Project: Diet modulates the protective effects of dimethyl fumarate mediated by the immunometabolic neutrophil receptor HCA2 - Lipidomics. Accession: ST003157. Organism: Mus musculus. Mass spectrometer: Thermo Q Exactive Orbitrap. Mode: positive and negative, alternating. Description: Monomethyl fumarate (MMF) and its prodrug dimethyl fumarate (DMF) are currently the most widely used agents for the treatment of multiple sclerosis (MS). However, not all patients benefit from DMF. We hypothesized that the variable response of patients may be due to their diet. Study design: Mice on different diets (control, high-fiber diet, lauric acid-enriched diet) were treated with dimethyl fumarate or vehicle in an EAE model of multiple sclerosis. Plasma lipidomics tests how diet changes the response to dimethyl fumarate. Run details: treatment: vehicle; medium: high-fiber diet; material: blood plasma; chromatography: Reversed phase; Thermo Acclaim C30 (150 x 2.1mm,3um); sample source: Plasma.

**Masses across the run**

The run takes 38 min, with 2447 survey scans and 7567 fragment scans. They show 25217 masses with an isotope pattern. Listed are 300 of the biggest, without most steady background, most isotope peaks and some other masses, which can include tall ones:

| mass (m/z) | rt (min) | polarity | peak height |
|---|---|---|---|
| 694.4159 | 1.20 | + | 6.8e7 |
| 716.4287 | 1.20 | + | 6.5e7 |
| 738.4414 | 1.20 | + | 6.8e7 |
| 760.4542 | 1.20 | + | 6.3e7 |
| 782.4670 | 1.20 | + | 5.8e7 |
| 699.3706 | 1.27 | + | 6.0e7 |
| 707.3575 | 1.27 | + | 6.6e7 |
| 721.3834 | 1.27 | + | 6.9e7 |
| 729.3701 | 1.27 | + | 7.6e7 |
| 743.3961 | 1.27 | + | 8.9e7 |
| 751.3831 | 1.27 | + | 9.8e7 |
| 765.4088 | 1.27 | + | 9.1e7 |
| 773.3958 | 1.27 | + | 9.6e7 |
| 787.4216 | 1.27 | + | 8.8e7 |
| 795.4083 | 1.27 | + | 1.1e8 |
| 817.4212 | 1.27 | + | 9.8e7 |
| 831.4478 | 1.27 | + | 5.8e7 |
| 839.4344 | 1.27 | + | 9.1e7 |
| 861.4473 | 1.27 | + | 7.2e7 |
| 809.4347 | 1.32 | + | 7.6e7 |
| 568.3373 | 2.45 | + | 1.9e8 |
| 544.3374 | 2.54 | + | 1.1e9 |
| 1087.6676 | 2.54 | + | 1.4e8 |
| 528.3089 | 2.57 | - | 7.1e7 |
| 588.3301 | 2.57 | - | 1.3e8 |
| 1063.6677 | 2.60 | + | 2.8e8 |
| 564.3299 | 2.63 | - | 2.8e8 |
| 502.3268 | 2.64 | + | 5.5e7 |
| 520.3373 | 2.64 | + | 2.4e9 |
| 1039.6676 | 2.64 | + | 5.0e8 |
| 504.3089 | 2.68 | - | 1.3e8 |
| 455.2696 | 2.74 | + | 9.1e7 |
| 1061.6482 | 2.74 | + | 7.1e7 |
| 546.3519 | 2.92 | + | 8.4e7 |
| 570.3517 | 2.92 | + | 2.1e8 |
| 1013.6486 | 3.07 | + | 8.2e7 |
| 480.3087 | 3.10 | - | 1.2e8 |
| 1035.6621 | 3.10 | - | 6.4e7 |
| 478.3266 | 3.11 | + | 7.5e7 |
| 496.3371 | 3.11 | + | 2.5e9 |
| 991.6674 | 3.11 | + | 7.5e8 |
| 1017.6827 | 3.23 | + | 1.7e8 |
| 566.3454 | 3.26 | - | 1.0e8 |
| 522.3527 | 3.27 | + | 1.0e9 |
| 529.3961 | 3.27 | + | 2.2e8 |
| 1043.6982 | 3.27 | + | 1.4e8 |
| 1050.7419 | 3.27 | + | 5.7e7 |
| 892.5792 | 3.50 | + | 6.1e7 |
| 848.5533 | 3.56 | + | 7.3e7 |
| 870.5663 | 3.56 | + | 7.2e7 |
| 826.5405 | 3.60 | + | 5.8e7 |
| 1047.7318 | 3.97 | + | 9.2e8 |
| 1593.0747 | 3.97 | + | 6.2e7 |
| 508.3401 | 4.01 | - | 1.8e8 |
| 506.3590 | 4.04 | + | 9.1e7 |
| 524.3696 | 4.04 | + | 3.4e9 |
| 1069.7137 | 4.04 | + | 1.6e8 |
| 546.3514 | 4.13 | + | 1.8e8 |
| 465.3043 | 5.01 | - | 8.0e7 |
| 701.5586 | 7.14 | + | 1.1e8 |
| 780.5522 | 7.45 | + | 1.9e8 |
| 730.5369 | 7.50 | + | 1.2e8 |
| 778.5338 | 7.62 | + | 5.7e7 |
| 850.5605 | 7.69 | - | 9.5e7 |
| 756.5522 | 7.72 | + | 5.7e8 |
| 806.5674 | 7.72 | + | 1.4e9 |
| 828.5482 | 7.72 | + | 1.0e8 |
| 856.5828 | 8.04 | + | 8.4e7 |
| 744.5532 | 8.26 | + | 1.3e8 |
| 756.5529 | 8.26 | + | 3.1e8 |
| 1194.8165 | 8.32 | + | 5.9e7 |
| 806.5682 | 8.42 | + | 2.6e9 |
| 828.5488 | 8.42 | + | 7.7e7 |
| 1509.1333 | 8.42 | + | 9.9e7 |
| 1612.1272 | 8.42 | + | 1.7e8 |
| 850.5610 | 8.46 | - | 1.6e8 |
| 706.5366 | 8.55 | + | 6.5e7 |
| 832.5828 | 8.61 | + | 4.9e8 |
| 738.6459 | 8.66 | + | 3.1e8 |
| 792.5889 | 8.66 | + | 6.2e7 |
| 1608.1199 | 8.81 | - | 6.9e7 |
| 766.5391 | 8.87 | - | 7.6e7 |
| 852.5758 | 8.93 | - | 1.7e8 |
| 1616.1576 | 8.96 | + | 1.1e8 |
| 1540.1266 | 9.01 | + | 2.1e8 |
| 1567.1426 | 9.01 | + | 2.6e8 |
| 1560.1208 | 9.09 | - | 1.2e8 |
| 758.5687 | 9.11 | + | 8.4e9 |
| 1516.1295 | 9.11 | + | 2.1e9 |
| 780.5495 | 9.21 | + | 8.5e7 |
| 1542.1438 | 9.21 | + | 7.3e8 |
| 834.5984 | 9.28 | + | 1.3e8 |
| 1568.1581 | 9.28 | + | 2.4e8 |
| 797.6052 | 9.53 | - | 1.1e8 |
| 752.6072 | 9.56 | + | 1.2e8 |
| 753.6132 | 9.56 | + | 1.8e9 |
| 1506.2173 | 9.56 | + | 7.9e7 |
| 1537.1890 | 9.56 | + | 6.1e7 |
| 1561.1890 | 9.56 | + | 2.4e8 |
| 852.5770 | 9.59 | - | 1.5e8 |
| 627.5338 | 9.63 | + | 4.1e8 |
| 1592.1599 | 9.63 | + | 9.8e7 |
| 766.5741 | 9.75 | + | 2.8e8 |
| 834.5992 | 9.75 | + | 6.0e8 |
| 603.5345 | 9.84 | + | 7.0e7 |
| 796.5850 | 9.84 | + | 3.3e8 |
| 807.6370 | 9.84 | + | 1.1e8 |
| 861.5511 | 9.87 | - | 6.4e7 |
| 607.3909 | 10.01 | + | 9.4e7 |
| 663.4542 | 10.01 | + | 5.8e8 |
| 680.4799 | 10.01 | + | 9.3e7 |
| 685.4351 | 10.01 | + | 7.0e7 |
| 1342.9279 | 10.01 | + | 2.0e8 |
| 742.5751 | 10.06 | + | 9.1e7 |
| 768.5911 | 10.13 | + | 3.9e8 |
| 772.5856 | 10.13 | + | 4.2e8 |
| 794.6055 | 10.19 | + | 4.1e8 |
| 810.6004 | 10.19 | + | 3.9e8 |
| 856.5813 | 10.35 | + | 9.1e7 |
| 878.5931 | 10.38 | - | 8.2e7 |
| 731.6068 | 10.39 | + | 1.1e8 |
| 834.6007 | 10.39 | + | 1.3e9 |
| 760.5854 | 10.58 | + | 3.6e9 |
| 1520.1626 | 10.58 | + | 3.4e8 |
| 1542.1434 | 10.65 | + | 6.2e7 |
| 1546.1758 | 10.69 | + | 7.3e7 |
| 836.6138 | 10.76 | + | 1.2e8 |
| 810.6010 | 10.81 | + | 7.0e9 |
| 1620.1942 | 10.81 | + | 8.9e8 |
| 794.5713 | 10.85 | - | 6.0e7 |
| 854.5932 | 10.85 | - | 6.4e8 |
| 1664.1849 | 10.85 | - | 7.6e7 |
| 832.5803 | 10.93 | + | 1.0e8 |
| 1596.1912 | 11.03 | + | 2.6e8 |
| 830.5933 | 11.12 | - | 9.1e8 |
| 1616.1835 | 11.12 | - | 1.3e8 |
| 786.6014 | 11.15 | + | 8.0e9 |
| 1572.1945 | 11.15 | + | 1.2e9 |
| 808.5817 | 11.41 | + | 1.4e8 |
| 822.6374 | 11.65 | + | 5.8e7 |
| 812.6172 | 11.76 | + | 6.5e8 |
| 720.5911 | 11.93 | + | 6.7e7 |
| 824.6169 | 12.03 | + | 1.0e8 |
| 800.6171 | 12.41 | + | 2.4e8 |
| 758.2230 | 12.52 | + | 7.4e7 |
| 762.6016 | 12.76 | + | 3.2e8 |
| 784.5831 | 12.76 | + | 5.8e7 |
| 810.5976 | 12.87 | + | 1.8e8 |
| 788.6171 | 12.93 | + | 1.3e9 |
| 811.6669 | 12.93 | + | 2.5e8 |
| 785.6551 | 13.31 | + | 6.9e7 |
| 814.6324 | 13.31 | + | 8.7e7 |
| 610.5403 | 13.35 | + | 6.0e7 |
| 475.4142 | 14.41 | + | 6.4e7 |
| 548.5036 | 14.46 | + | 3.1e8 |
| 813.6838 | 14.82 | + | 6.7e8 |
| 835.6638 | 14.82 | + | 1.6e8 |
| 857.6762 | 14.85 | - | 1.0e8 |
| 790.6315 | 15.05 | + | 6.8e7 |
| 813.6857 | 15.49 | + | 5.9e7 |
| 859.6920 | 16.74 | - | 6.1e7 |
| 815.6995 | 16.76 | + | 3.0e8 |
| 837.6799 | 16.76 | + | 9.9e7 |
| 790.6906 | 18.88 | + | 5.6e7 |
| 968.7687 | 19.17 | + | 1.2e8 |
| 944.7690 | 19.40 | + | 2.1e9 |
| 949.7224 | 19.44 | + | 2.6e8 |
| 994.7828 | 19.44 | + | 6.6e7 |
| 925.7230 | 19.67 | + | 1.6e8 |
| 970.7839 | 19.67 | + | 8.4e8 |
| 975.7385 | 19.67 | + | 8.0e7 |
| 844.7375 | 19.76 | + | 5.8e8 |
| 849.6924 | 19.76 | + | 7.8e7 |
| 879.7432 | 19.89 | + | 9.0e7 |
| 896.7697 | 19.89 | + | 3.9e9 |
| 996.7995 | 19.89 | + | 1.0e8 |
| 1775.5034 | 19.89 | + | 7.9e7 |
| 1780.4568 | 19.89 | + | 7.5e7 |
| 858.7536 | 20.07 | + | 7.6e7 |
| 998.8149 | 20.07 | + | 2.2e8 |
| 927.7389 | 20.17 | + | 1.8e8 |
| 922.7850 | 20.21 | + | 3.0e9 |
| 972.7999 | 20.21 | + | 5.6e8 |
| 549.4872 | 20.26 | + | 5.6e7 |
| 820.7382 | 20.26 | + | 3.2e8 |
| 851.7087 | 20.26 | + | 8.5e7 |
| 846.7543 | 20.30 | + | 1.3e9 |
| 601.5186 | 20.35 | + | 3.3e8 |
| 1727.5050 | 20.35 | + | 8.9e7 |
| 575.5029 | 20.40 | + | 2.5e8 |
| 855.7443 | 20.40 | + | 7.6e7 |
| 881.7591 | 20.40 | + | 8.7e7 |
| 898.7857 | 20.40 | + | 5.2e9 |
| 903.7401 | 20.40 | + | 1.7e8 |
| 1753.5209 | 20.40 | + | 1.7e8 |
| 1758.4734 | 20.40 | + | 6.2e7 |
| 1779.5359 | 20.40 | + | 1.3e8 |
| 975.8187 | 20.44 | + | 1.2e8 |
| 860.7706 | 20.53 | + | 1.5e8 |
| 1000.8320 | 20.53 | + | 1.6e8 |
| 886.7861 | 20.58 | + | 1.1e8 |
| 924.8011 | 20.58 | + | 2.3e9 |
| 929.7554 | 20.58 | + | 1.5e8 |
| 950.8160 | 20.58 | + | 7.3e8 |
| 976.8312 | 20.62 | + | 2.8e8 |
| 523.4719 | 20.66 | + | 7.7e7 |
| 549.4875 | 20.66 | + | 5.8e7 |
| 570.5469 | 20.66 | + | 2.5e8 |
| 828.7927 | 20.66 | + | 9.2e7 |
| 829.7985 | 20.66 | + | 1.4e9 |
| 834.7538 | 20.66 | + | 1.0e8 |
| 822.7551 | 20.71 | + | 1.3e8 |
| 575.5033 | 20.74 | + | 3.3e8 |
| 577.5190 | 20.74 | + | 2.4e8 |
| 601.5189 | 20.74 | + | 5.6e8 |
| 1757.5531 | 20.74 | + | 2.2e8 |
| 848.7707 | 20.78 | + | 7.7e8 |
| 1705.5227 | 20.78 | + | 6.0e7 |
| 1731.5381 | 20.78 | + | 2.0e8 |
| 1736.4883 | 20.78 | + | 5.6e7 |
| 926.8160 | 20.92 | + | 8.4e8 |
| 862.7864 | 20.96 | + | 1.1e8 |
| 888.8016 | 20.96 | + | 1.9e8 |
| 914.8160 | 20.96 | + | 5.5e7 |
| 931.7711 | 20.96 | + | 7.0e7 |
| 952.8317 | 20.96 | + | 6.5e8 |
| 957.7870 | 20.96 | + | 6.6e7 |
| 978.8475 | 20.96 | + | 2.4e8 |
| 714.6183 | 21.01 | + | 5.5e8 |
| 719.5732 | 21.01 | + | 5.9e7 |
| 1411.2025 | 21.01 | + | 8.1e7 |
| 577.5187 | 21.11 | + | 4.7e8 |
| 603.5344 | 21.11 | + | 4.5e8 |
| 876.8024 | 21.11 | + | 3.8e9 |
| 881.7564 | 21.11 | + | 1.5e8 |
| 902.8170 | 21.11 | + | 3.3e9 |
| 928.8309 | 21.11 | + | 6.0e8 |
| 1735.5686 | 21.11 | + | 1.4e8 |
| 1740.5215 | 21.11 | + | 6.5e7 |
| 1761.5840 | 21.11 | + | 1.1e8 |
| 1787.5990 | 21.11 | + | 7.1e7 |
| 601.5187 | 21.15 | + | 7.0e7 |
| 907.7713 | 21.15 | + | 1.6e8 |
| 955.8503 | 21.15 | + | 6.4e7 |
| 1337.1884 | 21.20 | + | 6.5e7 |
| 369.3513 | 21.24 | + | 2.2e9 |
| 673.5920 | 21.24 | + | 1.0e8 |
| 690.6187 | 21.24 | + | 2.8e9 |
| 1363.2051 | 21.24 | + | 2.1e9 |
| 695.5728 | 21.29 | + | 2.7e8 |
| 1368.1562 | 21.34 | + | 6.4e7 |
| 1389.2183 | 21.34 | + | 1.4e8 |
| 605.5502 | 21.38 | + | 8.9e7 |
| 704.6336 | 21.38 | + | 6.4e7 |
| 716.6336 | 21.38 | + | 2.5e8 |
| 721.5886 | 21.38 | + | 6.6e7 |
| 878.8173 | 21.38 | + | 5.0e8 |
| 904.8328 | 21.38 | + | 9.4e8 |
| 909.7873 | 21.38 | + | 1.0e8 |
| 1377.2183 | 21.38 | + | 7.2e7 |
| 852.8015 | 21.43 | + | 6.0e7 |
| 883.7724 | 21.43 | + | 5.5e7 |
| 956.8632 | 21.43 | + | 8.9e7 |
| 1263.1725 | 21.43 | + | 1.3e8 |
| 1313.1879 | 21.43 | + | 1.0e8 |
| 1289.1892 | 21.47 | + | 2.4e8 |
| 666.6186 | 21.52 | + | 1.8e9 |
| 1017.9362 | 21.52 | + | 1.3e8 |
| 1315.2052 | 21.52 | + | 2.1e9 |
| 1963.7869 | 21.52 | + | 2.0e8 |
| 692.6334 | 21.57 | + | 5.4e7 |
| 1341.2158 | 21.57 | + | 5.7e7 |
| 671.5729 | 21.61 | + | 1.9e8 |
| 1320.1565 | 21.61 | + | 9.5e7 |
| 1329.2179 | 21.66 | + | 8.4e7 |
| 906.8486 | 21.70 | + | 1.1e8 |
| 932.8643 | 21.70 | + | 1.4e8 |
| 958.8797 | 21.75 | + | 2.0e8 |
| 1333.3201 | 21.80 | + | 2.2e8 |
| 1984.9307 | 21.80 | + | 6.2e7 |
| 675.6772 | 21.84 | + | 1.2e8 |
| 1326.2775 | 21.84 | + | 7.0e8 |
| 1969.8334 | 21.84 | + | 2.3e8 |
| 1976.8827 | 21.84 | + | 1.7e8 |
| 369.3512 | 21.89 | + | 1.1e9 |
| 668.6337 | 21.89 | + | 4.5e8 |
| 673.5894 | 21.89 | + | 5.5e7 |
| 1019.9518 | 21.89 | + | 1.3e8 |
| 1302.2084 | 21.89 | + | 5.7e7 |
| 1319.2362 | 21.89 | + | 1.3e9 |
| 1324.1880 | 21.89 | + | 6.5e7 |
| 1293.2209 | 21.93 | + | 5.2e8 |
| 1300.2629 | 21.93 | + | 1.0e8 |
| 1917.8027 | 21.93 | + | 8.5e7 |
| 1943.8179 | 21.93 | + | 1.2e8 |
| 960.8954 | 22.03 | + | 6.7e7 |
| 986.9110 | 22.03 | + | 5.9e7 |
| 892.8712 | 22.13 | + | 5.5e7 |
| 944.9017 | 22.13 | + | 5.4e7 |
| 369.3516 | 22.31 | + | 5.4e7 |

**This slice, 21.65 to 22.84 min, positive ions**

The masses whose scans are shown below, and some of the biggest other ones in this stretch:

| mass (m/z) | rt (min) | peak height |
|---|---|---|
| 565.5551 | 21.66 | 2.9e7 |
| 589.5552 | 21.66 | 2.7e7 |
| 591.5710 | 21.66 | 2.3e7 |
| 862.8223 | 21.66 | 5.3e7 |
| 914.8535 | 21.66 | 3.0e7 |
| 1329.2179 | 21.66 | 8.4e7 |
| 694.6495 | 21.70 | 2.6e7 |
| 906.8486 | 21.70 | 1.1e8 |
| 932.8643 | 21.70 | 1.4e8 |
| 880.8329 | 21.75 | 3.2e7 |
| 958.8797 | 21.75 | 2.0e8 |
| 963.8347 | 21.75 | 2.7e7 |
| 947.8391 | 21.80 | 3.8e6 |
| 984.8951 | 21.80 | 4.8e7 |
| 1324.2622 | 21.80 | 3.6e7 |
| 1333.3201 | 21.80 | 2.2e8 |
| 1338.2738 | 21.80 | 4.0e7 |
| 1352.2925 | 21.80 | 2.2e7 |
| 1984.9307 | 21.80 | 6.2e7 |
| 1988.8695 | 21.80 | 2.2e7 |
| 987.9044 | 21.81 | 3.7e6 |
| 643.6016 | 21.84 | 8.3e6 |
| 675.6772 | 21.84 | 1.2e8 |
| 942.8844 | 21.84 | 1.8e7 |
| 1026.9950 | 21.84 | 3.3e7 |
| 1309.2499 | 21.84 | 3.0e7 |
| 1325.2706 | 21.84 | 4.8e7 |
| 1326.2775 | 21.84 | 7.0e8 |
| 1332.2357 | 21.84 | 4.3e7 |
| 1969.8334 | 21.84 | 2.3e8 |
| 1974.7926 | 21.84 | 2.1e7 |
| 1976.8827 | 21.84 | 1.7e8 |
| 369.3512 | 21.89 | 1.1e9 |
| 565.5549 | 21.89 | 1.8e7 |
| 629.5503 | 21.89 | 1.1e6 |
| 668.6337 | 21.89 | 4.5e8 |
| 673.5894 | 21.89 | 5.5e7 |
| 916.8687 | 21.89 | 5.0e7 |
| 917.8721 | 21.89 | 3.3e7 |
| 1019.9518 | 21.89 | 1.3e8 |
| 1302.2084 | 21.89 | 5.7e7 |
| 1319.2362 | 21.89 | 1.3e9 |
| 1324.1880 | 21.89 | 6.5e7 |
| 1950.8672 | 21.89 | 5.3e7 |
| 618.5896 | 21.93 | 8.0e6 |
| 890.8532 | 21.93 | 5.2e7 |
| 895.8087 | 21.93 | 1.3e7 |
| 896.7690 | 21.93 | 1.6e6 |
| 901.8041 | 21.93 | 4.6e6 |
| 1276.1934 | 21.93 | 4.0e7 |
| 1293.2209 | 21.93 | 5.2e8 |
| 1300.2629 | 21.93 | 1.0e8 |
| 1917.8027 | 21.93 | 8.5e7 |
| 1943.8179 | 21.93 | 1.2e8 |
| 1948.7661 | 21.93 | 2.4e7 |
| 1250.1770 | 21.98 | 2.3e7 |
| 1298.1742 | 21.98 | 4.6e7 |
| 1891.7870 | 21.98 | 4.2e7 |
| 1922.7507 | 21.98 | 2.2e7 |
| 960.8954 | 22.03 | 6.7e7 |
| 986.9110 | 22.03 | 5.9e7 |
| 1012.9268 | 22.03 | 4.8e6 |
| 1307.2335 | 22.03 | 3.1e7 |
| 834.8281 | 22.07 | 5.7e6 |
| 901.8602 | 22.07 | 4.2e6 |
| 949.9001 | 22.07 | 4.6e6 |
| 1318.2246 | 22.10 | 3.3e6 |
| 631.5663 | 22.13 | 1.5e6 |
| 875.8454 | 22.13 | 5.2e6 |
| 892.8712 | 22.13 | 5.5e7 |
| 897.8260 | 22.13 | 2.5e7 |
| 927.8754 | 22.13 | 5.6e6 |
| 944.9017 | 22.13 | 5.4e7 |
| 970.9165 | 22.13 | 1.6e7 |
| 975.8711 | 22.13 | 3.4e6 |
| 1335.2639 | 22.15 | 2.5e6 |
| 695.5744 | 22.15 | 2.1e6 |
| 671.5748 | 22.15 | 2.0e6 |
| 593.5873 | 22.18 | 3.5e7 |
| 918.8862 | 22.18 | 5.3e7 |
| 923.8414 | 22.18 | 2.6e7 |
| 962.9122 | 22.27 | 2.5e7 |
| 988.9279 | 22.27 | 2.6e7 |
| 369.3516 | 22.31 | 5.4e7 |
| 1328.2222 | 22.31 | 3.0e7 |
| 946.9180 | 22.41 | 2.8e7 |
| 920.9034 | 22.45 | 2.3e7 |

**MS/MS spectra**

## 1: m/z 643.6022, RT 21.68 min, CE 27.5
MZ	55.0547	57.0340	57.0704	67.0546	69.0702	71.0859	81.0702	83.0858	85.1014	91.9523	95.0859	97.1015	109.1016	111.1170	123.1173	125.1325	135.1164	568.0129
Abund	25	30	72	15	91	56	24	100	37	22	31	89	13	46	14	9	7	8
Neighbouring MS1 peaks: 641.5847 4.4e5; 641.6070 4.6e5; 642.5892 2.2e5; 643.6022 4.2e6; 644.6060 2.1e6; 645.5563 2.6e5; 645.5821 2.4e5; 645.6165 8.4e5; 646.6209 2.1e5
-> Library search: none. Ranked ion formulas (unconfirmed): C43H79O3+, score 0.77. Top candidate: [M+H]+ of C43H78O3. Under C43H79O3+: fragments: 83.0858 C6H11+, 69.0702 C5H9+.

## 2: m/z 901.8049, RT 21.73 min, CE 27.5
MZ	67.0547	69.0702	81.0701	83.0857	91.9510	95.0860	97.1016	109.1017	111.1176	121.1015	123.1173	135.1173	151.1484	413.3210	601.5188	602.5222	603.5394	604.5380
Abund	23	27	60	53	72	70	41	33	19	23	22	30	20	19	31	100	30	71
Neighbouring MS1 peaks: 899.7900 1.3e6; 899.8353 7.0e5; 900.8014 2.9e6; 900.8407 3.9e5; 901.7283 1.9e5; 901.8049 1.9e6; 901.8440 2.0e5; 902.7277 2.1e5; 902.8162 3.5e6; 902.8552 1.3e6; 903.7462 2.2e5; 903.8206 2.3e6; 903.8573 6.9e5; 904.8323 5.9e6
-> Ion formula C57H106NO6+; adduct and structure open. Confidence 0.92. Likely class: Glycerolipids. The selected precursor is its M+1 isotope peak.

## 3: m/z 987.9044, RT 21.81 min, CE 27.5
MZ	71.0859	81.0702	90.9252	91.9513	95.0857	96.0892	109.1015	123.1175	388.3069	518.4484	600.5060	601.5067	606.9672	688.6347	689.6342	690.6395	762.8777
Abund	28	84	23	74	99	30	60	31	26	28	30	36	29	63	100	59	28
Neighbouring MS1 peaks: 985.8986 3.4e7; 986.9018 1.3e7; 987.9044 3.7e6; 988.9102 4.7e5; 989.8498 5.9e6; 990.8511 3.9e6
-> Ion formula C62H119N2O6+; adduct and structure open. Another ion of the same compound would help confirm this. Confidence 0.97.

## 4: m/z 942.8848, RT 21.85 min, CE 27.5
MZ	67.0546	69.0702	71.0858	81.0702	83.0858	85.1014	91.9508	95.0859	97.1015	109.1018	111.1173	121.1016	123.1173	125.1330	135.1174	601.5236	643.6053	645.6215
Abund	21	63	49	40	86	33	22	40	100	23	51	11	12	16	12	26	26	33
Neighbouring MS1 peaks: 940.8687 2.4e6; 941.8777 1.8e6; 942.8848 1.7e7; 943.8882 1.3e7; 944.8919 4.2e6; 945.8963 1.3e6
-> Ion formula C61H116NO5+; adduct and structure open. Another ion of the same compound would help confirm this. Confidence 0.90.

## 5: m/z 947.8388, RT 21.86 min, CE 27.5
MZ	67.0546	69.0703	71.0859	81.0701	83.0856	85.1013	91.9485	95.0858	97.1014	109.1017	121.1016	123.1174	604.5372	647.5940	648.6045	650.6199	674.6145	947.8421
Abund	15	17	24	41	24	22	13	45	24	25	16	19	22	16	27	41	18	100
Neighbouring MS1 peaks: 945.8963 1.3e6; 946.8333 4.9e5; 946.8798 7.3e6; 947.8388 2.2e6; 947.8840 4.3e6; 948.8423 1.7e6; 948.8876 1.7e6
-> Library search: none. No confident formula. By mass alone: 109.1017 C8H13+, 95.0858 C7H11+, 83.0856 C6H11+, 81.0701 C6H9+, 71.0859 C5H11+. The spectrum may be mixed.

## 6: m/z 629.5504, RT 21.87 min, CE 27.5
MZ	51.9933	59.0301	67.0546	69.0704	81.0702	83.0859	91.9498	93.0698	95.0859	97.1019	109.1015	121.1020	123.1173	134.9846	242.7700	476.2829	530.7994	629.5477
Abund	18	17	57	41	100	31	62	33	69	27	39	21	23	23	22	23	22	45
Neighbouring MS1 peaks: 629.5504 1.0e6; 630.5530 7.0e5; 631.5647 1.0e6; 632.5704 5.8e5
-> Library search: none. No confident formula. By mass alone: 109.1015 C8H13+, 95.0859 C7H11+, 81.0702 C6H9+, 69.0704 C5H9+, 67.0546 C5H7+.

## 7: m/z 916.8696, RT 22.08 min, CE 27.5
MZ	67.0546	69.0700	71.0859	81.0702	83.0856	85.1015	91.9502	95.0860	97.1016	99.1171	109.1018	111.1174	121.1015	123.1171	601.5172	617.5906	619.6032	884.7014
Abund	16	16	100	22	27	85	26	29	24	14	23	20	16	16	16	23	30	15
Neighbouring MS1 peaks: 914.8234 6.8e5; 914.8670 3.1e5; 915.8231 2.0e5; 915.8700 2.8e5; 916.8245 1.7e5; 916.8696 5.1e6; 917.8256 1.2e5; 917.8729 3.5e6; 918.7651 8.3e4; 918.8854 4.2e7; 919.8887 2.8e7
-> Assigned product ions: 619.6032 C41H79O3+, 97.1016 C7H13+, 95.0860 C7H11+, 85.1015 C6H13+, 83.0856 C6H11+, 71.0859 C5H11+. Ion formula probably C59H114NO5+.

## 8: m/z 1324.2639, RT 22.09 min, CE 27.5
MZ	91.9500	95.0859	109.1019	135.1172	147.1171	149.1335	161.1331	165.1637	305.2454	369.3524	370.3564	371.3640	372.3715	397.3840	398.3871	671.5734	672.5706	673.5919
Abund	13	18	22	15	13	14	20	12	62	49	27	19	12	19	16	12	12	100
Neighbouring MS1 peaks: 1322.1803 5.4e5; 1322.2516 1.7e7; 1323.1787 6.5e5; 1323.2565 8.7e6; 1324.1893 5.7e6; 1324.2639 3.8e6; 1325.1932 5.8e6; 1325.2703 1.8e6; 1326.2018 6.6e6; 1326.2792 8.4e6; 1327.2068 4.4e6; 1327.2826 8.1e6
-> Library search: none. No confident formula. By mass alone: 161.1331 C12H17+, 149.1335 C11H17+, 135.1172 C10H15+, 109.1019 C8H13+, 95.0859 C7H11+. The spectrum may be mixed.

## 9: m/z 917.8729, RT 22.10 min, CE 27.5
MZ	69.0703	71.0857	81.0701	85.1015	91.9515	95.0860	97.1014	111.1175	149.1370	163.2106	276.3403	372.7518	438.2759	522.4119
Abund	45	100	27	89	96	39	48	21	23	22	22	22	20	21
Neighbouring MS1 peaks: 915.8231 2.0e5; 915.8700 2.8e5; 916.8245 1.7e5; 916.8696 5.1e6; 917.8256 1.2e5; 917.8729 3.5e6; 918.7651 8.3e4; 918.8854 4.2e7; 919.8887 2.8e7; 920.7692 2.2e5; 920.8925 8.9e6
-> Ion formula probably C59H114NO5+.

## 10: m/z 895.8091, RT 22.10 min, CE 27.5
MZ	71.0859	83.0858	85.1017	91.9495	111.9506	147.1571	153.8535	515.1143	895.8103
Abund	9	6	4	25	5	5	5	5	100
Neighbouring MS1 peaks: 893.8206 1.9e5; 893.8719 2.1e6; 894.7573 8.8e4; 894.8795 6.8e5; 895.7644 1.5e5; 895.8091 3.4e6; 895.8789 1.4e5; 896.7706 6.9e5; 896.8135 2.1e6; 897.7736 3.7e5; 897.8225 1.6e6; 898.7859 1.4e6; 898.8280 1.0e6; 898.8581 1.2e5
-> Ion formula probably C57H108NaO5+. Another ion of the same compound would help confirm this.

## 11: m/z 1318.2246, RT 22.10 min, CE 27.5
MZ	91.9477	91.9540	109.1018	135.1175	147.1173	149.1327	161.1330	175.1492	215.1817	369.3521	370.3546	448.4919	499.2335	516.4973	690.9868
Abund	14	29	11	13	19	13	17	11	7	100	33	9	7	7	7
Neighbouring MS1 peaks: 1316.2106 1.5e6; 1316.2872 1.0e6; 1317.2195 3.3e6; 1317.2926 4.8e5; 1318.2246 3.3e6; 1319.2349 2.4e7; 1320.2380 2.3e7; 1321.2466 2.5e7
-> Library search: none. No confident formula. By mass alone: 161.1330 C12H17+, 149.1327 C11H17+, 147.1173 C11H15+, 135.1175 C10H15+, 109.1018 C8H13+.

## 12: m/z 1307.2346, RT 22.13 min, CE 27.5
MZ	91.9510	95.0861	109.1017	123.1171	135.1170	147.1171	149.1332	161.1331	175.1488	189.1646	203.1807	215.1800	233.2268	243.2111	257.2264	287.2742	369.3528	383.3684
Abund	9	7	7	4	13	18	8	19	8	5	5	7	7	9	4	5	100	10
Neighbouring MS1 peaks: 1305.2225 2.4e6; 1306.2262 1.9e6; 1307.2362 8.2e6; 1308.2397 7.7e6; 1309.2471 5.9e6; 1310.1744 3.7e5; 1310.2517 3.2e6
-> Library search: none. No confident formula. By mass alone: 161.1331 C12H17+, 149.1332 C11H17+, 147.1171 C11H15+, 135.1170 C10H15+, 109.1017 C8H13+.

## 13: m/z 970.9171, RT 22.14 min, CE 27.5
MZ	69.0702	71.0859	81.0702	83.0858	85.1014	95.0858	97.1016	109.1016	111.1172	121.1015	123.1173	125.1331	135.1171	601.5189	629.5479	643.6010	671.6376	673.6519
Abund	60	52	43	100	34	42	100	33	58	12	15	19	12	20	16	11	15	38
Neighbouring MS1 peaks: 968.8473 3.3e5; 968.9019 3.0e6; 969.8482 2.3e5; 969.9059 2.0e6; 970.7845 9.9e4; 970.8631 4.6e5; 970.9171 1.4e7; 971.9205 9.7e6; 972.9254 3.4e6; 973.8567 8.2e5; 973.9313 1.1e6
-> Assigned product ions: 97.1016 C7H13+, 83.0858 C6H11+, 69.0702 C5H9+. C63H120NO5+; most likely C63H116O5 as [M+NH4]+. No structure assigned. Confidence 0.78.

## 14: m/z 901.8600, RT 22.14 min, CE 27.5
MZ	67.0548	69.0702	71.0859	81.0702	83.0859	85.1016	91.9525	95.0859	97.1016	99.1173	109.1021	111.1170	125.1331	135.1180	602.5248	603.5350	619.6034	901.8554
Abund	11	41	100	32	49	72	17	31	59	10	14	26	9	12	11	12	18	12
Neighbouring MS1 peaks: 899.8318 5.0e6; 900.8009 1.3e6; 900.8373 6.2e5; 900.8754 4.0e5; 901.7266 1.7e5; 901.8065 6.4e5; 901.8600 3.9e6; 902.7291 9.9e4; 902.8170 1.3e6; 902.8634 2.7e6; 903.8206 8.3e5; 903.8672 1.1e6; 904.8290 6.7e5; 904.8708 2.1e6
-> Ion formula probably C59H113O5+. Another ion of the same compound would help confirm this. Confidence 0.77.

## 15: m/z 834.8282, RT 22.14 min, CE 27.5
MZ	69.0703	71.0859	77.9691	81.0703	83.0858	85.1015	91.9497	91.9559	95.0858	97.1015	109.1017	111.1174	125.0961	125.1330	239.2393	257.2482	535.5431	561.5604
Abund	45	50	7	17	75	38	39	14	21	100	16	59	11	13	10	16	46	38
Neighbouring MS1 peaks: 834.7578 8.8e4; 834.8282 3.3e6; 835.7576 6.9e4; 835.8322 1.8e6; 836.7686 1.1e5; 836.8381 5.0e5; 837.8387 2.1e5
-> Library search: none. No confident formula. By mass alone: 111.1174 C8H15+, 97.1015 C7H13+, 83.0858 C6H11+, 71.0859 C5H11+, 69.0703 C5H9+.

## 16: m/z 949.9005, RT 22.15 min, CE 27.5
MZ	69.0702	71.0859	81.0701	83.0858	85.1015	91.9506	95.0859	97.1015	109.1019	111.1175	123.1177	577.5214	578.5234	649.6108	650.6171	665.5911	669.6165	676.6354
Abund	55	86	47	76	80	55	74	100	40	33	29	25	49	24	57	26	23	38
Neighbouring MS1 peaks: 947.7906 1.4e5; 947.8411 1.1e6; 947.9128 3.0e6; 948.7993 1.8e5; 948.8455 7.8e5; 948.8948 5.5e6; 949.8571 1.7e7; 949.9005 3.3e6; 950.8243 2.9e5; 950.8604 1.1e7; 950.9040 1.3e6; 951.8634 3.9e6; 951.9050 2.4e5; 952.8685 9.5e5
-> Ion formula probably C60H118NO6+. The spectrum may be mixed.

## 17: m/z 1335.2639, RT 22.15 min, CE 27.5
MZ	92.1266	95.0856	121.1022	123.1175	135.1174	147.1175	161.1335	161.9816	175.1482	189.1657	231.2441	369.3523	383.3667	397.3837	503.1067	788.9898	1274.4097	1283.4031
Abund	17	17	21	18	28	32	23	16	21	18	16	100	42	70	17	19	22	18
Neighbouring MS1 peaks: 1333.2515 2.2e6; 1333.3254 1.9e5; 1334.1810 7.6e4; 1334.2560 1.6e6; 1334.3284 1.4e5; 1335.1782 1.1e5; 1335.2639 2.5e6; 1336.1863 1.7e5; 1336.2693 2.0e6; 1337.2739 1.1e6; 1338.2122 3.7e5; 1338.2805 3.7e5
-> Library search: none. No confident formula. By mass alone: 161.1335 C12H17+, 147.1175 C11H15+, 135.1174 C10H15+, 123.1175 C9H15+, 121.1022 C9H13+.

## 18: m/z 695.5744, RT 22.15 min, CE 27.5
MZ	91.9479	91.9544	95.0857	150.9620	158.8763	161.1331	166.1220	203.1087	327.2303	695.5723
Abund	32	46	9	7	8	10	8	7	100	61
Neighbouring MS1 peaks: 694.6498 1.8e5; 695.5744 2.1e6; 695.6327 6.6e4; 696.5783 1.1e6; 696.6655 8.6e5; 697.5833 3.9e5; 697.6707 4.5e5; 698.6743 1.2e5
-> Probably CE 20:4, C47H76O2, as [M+Na]+. This scan alone may not settle the call. Confidence 0.75.

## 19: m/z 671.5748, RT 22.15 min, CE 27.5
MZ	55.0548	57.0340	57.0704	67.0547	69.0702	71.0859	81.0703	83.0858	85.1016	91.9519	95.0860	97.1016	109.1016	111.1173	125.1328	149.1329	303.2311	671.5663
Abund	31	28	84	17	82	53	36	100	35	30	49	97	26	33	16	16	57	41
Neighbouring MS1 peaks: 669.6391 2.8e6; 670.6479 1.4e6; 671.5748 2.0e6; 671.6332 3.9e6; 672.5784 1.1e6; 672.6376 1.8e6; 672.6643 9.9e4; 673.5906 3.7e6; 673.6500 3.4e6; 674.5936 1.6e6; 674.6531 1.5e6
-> Tentatively the lipid CE 18:2 (C45H76O2, [M+Na]+). Confidence 0.55. The spectrum may be mixed.

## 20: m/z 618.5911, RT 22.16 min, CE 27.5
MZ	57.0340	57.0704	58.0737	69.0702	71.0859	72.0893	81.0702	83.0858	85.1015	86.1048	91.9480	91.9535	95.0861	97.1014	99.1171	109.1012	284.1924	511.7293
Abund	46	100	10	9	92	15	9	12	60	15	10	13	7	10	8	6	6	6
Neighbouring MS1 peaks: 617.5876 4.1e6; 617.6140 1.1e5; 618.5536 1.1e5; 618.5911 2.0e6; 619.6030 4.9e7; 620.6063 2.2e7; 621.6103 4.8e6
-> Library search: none. No confident formula. By mass alone: 85.1015 C6H13+, 83.0858 C6H11+, 71.0859 C5H11+, 57.0704 C4H9+, 57.0340 C3H5O+.

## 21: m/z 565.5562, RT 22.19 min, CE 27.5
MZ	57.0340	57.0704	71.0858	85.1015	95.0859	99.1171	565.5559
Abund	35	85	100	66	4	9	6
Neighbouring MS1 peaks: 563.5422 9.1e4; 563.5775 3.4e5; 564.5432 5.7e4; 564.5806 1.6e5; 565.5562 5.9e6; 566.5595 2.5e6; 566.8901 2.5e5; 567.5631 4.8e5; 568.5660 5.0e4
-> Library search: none. Ranked ion formulas (unconfirmed): C37H73O3+, score 0.77. Top candidate: [M+H]+ of C37H72O3. Under C37H73O3+: peaks explained: 85.1015 C6H13+, 71.0858 C5H11+, 57.0704 C4H9+.

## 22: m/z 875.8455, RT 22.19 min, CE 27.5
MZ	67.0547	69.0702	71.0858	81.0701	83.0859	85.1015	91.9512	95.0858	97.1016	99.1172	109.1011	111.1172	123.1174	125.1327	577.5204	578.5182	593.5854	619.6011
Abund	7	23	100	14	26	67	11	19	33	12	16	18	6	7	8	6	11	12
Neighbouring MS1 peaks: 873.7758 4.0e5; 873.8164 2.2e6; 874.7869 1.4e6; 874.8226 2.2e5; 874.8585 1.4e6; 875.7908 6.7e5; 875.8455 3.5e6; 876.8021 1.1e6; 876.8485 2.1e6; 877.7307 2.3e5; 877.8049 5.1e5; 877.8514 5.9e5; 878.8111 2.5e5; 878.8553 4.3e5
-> Ion formula probably C57H111O5+.

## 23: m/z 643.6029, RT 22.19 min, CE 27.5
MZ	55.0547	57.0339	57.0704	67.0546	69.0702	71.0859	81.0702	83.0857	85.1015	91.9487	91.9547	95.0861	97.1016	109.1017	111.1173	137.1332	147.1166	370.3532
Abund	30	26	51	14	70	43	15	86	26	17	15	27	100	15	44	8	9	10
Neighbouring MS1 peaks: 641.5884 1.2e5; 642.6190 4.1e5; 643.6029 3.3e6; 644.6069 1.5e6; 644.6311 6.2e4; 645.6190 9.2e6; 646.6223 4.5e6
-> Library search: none. No confident formula. By mass alone: 111.1173 C8H15+, 97.1016 C7H13+, 83.0857 C6H11+, 69.0702 C5H9+, 57.0704 C4H9+.

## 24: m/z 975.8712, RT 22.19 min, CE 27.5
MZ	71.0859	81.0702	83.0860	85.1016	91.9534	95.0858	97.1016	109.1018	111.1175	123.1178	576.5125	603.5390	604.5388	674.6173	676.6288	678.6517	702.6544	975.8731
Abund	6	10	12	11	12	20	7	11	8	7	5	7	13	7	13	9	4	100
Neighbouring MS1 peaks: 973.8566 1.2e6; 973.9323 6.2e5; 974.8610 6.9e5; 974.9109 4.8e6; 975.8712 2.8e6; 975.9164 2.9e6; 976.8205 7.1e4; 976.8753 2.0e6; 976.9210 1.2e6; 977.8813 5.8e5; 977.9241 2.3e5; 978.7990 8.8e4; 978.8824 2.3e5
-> Comes out with scan 13, and together they fit one molecule, C63H116O5, as [M+NH4]+ there and [M+Na]+ here. The ion is then C63H116NaO5+.

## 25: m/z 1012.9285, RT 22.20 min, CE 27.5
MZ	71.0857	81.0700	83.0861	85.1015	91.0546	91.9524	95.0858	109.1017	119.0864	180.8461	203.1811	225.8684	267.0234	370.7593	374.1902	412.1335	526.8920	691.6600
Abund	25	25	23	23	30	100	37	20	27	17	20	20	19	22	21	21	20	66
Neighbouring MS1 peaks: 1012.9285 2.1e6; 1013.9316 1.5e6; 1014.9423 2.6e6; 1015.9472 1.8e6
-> Fragments: 691.6600 C45H87O4+, 95.0858 C7H11+. Ion formula probably C65H122NO6+. Confidence 0.74.

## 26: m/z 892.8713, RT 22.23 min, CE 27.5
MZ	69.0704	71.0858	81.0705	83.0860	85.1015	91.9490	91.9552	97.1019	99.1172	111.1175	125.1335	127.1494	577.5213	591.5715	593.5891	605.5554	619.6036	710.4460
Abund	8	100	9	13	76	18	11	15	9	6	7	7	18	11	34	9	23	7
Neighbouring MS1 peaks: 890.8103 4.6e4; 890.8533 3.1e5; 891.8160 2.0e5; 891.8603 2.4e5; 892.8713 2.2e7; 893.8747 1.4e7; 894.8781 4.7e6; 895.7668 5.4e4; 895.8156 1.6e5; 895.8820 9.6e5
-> Elutes with scan 22, and the two masses fit one molecule, C57H110O5, as [M+H]+ there and [M+NH4]+ here. The ion is then C57H114NO5+.

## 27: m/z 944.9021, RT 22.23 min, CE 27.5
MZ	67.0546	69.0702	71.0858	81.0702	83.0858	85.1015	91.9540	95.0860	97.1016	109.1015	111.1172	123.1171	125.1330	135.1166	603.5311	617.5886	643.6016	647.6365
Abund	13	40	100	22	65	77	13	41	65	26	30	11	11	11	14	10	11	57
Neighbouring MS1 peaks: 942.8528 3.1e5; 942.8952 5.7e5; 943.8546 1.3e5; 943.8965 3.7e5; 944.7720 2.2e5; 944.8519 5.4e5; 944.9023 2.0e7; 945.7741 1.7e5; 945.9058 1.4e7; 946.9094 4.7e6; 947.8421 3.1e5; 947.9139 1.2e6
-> Assigned ions: 647.6365 C43H83O3+, 97.1016 C7H13+, 95.0860 C7H11+, 85.1015 C6H13+, 83.0858 C6H11+, 71.0858 C5H11+. Ion formula probably C61H118NO5+.

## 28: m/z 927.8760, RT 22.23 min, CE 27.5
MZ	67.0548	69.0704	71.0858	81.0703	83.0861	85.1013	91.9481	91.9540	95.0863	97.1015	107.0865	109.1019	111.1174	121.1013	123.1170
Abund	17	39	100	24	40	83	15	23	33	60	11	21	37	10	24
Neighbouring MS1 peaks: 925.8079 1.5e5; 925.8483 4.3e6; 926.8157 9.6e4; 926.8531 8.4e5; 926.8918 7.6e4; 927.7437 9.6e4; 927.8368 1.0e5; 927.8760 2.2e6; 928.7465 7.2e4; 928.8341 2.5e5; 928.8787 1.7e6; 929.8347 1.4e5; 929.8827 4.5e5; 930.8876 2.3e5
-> Ion formula probably C61H115O5+. Another ion of the same compound would help confirm this. Confidence 0.67.

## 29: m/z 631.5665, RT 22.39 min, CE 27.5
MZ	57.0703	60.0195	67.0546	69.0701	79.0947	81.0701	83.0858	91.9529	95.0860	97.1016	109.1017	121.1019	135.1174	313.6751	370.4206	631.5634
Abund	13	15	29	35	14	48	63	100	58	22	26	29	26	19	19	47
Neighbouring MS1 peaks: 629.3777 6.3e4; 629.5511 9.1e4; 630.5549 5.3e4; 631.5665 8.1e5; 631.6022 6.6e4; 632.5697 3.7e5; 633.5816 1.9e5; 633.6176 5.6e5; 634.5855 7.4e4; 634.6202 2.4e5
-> Assigned product ions: 121.1019 C9H13+, 95.0860 C7H11+, 83.0858 C6H11+, 81.0701 C6H9+, 69.0701 C5H9+, 67.0546 C5H7+. Ion formula probably C41H75O4+. Confidence 0.56.

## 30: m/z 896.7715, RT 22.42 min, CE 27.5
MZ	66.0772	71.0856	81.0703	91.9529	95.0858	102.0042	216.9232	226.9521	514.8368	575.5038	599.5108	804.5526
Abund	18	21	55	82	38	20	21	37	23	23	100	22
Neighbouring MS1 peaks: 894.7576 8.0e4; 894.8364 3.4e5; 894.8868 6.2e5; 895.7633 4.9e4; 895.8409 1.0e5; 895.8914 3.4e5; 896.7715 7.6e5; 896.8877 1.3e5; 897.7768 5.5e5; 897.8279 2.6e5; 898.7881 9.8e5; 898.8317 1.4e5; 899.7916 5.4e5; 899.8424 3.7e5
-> Assigned product ions: 95.0858 C7H11+, 81.0703 C6H9+. Ion formula C57H102NO6+; adduct and structure open. Confidence 1.00. Likely class: Glycerolipids.

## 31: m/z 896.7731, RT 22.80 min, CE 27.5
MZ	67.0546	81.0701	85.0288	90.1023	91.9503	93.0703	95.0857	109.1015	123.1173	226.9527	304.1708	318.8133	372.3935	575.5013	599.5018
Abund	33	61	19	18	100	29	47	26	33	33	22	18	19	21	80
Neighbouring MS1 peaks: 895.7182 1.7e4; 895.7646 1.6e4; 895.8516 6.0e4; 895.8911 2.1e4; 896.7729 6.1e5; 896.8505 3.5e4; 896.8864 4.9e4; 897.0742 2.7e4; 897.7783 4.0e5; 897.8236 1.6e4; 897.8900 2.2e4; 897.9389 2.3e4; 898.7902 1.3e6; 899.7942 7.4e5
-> Fragments: 599.5018 C39H67O4+, 81.0701 C6H9+. Ion formula probably C57H102NO6+. Confidence 0.50.

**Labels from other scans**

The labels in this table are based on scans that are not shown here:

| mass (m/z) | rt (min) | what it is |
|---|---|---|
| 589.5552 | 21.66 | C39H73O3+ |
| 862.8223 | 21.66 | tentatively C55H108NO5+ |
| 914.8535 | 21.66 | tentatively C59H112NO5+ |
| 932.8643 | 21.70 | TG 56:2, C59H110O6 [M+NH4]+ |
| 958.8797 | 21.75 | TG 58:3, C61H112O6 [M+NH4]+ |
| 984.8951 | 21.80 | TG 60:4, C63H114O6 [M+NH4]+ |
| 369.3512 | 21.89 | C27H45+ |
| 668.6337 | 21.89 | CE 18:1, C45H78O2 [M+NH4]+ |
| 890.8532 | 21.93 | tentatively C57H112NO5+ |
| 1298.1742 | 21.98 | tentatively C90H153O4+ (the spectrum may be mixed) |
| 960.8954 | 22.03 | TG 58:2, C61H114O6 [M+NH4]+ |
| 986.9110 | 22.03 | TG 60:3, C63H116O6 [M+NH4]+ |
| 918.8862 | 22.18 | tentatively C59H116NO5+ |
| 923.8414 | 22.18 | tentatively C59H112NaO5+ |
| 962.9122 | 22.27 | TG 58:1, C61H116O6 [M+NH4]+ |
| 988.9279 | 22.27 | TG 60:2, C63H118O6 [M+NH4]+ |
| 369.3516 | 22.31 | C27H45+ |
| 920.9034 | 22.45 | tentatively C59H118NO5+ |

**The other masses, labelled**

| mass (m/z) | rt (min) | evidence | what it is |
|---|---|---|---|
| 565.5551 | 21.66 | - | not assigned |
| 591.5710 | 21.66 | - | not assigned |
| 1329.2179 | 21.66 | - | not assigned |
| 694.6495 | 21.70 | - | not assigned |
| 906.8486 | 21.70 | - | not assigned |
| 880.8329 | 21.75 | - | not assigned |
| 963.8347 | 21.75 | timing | probably [M+Na]+ of the molecule that gives 958.8797 (TG 58:3) |
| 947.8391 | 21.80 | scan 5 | not assigned |
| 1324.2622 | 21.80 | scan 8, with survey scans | probably an isotope peak of 1323.2471 |
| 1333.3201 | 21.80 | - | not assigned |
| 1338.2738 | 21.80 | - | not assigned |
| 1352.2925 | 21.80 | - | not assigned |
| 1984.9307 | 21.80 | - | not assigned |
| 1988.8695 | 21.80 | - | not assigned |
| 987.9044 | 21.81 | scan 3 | probably C62H119N2O6+ |
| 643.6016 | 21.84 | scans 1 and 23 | not assigned |
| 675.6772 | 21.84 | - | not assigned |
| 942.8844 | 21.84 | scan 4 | probably C61H116NO5+ |
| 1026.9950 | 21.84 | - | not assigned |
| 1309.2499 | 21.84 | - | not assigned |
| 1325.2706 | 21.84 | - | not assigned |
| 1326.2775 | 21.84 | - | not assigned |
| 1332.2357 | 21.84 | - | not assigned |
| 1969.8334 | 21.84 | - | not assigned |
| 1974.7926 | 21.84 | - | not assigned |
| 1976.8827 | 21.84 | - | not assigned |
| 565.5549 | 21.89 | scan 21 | not assigned |
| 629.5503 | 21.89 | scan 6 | not assigned |
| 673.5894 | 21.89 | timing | probably [M+Na]+ of the molecule that gives 668.6337 (CE 18:1) |
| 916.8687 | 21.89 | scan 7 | tentatively C59H114NO5+ |
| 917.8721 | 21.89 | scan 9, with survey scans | probably an isotope peak of 916.8687 |
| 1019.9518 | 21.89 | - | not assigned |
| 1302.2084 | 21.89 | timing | probably [2M+H]+ of the molecule that gives 668.6337 (CE 18:1) |
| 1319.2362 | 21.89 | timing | probably [2M+NH4]+ of the molecule that gives 668.6337 (CE 18:1) |
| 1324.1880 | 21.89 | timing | probably [2M+Na]+ of the molecule that gives 668.6337 (CE 18:1) |
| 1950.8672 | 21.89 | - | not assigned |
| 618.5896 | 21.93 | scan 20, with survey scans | probably an isotope peak of 617.5862 |
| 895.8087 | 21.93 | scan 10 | tentatively C57H108NaO5+ |
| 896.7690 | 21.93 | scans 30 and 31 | C57H102NO6+ |
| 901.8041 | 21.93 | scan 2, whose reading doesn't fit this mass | not assigned |
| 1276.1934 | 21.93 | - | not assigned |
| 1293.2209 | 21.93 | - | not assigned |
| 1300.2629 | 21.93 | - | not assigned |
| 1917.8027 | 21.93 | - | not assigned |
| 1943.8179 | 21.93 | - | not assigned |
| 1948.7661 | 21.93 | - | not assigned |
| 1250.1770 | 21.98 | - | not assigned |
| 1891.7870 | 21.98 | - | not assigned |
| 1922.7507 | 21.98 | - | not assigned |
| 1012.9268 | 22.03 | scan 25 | tentatively C65H122NO6+ |
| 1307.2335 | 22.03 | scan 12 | not assigned |
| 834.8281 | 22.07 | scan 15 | not assigned |
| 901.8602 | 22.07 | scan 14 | tentatively C59H113O5+ |
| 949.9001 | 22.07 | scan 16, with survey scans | probably an isotope peak of 948.8945 |
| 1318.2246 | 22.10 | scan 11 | not assigned |
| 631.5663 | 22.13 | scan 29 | tentatively C41H75O4+ |
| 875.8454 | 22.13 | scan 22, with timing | probably [M+H]+ of the molecule that gives 892.8712 (tentatively C57H110O5) |
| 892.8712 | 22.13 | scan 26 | tentatively C57H114NO5+, which with 875.8454 and 897.8260 fits [M+NH4]+ of C57H110O5 |
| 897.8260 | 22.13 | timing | probably [M+Na]+ of the molecule that gives 892.8712 (tentatively C57H110O5) |
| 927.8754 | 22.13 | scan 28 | tentatively C61H115O5+ |
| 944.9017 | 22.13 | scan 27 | tentatively C61H118NO5+ |
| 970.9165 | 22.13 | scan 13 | probably C63H116O5 [M+NH4]+ |
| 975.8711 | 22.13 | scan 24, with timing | probably [M+Na]+ of the molecule that gives 970.9165 (C63H116O5) |
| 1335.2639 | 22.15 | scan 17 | not assigned |
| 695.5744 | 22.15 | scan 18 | likely CE 20:4, C47H76O2 [M+Na]+ |
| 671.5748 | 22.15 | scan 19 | tentatively CE 18:2, C45H76O2 [M+Na]+ (the spectrum may be mixed) |
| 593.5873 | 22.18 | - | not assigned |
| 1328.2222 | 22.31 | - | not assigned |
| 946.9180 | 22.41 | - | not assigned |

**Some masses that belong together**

- At 21.75 min, 2 masses probably come from one molecule, TG 58:3 (C61H112O6): 958.8797 [M+NH4]+ and 963.8347 [M+Na]+.
- At 21.89 min, 5 masses probably come from one molecule, CE 18:1 (C45H78O2): 668.6337 [M+NH4]+, 673.5894 [M+Na]+, 1302.2084 [2M+H]+, 1324.1880 [2M+Na]+ and 1319.2362 [2M+NH4]+.
- At 22.13 min, 2 masses probably come from one molecule, C63H116O5: 970.9165 [M+NH4]+ and 975.8711 [M+Na]+.
- At 22.13 min, 3 masses probably come from one molecule, C57H110O5: 892.8712 [M+NH4]+, 875.8454 [M+H]+ and 897.8260 [M+Na]+.